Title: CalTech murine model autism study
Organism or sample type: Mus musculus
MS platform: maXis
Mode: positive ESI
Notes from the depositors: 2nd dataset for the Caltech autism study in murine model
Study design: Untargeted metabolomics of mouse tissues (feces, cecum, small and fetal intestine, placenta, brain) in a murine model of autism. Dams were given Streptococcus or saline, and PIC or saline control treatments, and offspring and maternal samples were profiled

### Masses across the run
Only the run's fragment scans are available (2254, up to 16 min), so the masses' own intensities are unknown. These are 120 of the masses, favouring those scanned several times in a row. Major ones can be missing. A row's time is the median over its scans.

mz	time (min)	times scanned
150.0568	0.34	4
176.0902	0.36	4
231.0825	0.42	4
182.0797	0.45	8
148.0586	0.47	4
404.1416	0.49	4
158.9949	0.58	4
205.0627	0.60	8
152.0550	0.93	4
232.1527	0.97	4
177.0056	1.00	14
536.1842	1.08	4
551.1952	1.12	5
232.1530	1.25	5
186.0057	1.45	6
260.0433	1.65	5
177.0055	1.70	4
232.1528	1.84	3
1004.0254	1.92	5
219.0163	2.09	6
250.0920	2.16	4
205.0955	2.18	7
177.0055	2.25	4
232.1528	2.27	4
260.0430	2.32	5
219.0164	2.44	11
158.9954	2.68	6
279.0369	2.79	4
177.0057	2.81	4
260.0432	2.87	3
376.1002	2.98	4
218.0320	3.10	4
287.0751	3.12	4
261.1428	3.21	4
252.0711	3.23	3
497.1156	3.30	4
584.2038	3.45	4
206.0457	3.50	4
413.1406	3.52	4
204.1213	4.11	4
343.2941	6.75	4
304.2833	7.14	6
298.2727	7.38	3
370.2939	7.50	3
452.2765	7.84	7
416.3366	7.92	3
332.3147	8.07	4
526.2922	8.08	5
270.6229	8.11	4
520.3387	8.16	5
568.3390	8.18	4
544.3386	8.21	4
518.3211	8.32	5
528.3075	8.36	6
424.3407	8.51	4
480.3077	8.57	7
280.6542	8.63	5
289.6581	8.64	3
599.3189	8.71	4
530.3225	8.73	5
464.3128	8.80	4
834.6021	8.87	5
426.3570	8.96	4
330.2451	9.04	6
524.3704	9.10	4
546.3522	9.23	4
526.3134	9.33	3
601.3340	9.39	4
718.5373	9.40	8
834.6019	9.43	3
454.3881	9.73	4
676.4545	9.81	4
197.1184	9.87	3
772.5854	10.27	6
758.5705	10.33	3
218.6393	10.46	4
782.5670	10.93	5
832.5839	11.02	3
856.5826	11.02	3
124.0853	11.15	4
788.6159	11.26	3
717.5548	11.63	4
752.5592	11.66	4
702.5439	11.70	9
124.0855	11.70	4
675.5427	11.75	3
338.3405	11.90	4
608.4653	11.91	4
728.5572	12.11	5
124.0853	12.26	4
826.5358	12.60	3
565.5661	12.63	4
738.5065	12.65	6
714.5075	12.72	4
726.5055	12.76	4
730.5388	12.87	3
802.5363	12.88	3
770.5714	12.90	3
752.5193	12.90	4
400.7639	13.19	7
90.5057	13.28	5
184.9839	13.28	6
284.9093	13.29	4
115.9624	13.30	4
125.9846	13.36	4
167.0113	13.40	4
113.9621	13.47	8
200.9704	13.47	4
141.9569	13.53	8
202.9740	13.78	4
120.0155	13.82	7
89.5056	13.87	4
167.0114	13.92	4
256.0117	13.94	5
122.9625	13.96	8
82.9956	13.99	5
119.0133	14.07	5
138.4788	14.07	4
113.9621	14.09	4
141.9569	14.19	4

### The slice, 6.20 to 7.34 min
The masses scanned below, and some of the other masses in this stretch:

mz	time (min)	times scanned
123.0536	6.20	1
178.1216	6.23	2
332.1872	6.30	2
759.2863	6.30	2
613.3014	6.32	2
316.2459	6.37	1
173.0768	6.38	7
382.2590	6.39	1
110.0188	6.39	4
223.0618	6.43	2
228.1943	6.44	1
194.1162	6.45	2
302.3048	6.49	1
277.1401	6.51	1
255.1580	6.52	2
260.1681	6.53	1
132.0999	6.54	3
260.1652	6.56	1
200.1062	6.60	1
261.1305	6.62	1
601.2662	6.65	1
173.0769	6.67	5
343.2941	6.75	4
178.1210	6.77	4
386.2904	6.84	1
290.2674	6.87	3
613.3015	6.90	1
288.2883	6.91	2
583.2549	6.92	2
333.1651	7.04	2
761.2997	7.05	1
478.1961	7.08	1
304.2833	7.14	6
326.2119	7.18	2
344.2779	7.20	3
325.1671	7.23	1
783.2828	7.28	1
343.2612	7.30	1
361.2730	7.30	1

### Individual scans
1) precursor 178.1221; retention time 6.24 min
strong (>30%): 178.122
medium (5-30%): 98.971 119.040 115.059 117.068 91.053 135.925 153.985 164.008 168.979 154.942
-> Tentative composition C11H16NO+.

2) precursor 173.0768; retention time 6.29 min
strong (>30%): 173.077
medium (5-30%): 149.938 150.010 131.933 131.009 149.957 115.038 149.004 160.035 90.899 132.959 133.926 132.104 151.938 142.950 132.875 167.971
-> Reads as inorganic or metal-containing ion. A better scan would help confirm this.

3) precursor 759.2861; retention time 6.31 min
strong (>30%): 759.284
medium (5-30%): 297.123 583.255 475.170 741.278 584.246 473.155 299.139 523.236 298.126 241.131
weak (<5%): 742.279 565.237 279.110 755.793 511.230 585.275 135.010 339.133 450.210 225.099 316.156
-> Likely formula C39H42N4O12 ([M+H]+, ion C39H43N4O12+). Class: Tetrapyrroles and derivatives.
Peak formulas, by exact mass: 225.099 = C14H13N2O+ | 241.131 = C15H17N2O+ | 279.110 = C17H15N2O2+ | 299.139 = C22H19O+ | 316.156 = C11H26NO9+ | 759.284 = C39H43N4O12+ (precursor)

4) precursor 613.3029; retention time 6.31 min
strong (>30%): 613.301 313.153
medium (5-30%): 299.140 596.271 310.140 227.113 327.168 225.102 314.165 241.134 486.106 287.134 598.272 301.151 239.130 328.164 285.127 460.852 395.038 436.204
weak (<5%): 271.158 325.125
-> Tentative composition C35H41N4O6+. Class: Tetrapyrroles and derivatives.
Peak formulas, by exact mass: 225.102 = C14H13N2O+ | 271.158 = C8H23N4O6+ | 285.127 = C21H17O+ | 299.140 = C22H19O+ | 301.151 = C17H21N2O3+ | 310.140 = C19H20NO3+ | 313.153 = C18H21N2O3+ | 327.168 = C19H23N2O3+ | 436.204 = C33H26N+ | 596.271 = C35H38N3O6+ (loss of NH3) | 613.301 = C35H41N4O6+ (precursor)
Structure candidates for C35H40N4O6 [M+H]+, most likely first: 22% C=CC1=C(C)C(=C(C)c2[nH]c(C(C)c3[nH]c(C=C4NC(=O)C(C)=C4C=C)c(C)c3CCC(=O)O)c(CCC(=O)O)c2C)NC1=O | 16% C=CC1=C(C)C(=Cc2[nH]c(Cc3[nH]c(C=C4NC(=O)C(C)=C4C=C)c(C)c3CCC(=O)OC)c(CCC(=O)OC)c2C)NC1=O | 4% C=CC1=C(C)C(=O)NC1=Cc1[nH]c(Cc2[nH]c(C=C3NC(=O)C(C)=C3C=C)c(C)c2CC(C)C(=O)O)c(CC(C)C(=O)O)c1C | 58% none of these

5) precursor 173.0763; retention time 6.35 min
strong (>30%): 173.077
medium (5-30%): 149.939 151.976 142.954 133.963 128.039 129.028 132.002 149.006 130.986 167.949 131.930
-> Reads as inorganic or metal-containing ion. A better scan would help confirm this.

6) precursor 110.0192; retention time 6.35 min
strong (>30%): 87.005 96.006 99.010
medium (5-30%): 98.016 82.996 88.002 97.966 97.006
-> Reads as inorganic or metal-containing ion.

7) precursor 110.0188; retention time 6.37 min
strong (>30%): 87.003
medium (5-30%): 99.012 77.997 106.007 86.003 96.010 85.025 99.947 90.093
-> Reads as inorganic or metal-containing ion.

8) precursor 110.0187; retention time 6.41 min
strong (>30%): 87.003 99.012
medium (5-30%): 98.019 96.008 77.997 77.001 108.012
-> Reads as inorganic or metal-containing ion.

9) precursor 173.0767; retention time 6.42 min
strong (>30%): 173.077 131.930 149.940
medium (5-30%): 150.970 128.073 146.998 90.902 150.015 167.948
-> Reads as inorganic or metal-containing ion.

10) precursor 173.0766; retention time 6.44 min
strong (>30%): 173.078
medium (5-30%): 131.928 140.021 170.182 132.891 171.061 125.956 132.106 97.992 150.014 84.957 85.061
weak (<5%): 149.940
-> Reads as inorganic or metal-containing ion. A better scan would help confirm this.

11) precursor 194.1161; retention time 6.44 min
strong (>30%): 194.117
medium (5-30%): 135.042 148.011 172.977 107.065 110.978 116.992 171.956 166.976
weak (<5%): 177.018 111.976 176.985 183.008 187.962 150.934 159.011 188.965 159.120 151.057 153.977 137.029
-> Tentative composition C11H16NO2+. A better scan would help confirm this.

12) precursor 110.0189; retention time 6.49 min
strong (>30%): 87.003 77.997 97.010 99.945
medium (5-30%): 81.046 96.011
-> Reads as inorganic or metal-containing ion. A better scan would help confirm this.

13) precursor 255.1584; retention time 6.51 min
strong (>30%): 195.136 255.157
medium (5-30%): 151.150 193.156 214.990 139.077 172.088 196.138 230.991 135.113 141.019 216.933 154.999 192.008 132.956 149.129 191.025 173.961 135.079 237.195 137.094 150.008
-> Tentative composition C14H23O4+.

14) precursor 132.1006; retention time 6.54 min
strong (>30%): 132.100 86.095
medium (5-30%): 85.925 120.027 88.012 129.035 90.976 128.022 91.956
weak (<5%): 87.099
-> Likely formula C6H13NO2 ([M+H]+, ion C6H14NO2+).

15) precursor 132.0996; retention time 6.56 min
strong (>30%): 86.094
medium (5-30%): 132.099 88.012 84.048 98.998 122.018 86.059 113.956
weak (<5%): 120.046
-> Losses from the precursor: CH2O2 to 86.094. No formula scored well. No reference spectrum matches.

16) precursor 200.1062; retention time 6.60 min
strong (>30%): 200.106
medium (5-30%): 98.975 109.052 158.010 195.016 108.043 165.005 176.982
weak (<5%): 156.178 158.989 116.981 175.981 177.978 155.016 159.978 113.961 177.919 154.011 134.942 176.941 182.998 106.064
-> Tentative composition C13H14NO+.

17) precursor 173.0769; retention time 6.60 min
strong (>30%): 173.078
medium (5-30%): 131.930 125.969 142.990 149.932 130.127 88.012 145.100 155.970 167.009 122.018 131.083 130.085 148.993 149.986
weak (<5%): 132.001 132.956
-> Reads as inorganic or metal-containing ion. A better scan would help confirm this.

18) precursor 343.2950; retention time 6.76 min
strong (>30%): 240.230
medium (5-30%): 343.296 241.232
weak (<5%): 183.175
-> The ion is C19H39N2O3+. A better scan would help confirm this.
Peak formulas, by exact mass: 240.230 = C15H30NO+ | 343.296 = C19H39N2O3+ (precursor)

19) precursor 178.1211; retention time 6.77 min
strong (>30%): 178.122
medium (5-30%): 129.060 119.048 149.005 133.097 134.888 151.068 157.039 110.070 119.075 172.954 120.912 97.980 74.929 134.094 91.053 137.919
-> Tentative composition C11H16NO+. A better scan would help confirm this.

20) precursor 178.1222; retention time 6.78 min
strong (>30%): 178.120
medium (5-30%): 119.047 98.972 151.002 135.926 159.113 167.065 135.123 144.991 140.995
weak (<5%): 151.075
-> Tentative composition C11H16NO+.

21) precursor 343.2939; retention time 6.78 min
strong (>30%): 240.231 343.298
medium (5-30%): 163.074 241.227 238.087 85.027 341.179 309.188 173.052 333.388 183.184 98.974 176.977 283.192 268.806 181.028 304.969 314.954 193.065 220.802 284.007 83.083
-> Tentative composition C19H39N2O3+.
Peak formulas, by exact mass: 85.027 = C4H5O2+ | 163.074 = C10H11O2+ | 183.184 = C11H23N2+ | 240.231 = C15H30NO+ | 241.227 = C14H29N2O+

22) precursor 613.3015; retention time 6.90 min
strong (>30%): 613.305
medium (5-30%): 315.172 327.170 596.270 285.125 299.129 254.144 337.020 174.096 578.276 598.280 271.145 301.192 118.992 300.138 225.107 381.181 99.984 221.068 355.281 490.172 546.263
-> Losses from the precursor: NH3 to 596.270. No formula scored well. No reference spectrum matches.

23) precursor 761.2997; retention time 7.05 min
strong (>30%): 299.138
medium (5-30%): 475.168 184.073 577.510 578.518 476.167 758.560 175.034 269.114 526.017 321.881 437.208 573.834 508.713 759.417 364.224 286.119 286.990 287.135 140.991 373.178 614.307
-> Tentative composition C39H45N4O12+. Class: Tetrapyrroles and derivatives.
Peak formulas, by exact mass: 140.991 = C4HN2O4+ | 175.034 = C5H7N2O5+ | 269.114 = C17H17O3+ | 286.119 = C20H16NO+ | 287.135 = C16H19N2O3+ | 364.224 = C24H30NO2+ | 476.167 = C27H26NO7+ | 614.307 = C37H44NO7+
Structure candidates for C39H44N4O12 [M+H]+, most likely first: 22% Bilirubin glucuronide, C=CC1=C(C)C(=Cc2[nH]c(Cc3[nH]c(C=C4NC(=O)C(C)=C4C=C)c(C)c3CCC(=O)O)c(CCC(=O)OC3OC(C(=O)O)C(O)C(O)C3O)c2C)NC1=O | 10% mono(glucosyluronic acid)bilirubin, C=CC1=C(C)C(=Cc2[nH]c(Cc3[nH]c(C=C4NC(=O)C(C)=C4C=C)c(C)c3CCC(=O)OC3OC(C(=O)O)C(O)C(O)C3O)c(CCC(=O)O)c2C)NC1=O | 6% C=CC1=C(C)C(=Cc2[nH]c(Cc3[nH]c(C=C4NC(=O)C(C)=C4C=C)c(C)c3CCC(=O)O)c(CCC(=O)OC3C(O)OC(C(=O)O)C(O)C3O)c2C)NC1=O | 5% C=CC1=C(C)C(=CC2=NC(Cc3[nH]c(C=C4NC(=O)C(C)=C4C=C)c(C)c3CCC(=O)OC3OC(C(=O)O)C(O)C(O)C3O)C(CCC(=O)O)=C2C)NC1=O | 57% none of these

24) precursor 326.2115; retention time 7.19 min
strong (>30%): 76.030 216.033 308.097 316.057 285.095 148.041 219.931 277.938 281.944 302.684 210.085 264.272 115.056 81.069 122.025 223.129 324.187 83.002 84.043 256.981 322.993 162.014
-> Tentative composition C18H32NO2S+. A better scan would help confirm this.

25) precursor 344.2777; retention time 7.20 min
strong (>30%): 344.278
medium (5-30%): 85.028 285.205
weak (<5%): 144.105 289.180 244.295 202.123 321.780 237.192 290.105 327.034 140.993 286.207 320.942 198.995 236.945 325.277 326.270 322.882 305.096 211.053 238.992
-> The ion is C19H38NO4+. Class: Fatty Acyls.
Peak formulas, by exact mass: 85.028 = C4H5O2+ | 285.205 = C16H29O4+ (loss of C3H9N) | 344.278 = C19H38NO4+ (precursor)

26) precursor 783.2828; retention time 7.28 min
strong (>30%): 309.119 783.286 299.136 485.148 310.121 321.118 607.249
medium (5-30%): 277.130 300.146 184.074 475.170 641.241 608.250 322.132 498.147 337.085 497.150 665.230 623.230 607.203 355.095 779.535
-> Losses from the precursor: C6H8O6 to 607.249. No formula scored well. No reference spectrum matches.

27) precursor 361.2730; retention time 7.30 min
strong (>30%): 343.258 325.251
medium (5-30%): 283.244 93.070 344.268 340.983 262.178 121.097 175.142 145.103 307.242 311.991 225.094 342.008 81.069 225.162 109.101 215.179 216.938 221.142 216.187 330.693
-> The ion is C23H37O3+. Class: Steroids and steroid derivatives.
Peak formulas, by exact mass: 81.069 = C6H9+ | 93.070 = C7H9+ | 109.101 = C8H13+ | 215.179 = C16H23+ | 307.242 = C23H31+ (loss of 3 H2O) | 325.251 = C23H33O+ (loss of 2 H2O) | 343.258 = C23H35O2+ (loss of H2O)

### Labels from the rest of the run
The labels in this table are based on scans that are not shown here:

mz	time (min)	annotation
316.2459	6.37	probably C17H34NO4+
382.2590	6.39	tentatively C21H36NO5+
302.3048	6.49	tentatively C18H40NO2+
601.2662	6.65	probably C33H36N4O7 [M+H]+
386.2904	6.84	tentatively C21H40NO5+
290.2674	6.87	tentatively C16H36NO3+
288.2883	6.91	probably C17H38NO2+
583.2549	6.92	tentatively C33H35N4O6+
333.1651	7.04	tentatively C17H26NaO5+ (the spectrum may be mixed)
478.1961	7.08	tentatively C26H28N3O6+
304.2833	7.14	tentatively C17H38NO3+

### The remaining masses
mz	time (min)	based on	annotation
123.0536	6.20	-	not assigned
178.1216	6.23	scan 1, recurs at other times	tentatively C11H16NO+ (perhaps background, or a peak's tail)
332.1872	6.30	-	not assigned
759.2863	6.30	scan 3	probably C39H42N4O12 [M+H]+
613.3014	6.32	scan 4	tentatively C35H41N4O6+
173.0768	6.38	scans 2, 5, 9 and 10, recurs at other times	probably an inorganic or metal-containing ion (perhaps background, or a peak's tail)
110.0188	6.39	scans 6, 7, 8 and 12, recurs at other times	probably an inorganic or metal-containing ion (perhaps background, or a peak's tail)
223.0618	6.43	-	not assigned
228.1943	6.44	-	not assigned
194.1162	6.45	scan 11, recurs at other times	tentatively C11H16NO2+ (perhaps background, or a peak's tail)
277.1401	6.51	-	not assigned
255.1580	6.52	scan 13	tentatively C14H23O4+
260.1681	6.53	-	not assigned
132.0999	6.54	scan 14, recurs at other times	probably C6H13NO2 [M+H]+ (perhaps background, or a peak's tail)
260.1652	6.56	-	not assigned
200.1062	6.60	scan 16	tentatively C13H14NO+
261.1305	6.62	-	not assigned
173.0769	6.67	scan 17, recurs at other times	probably an inorganic or metal-containing ion (perhaps background, or a peak's tail)
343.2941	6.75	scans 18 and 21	probably C19H39N2O3+
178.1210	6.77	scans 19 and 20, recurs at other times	tentatively C11H16NO+ (perhaps background, or a peak's tail)
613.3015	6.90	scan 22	not assigned
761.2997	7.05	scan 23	tentatively C39H45N4O12+
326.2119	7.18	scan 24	tentatively C18H32NO2S+
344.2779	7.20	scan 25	C19H38NO4+
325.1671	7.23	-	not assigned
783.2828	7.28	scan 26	not assigned
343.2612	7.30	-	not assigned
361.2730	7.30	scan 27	C23H37O3+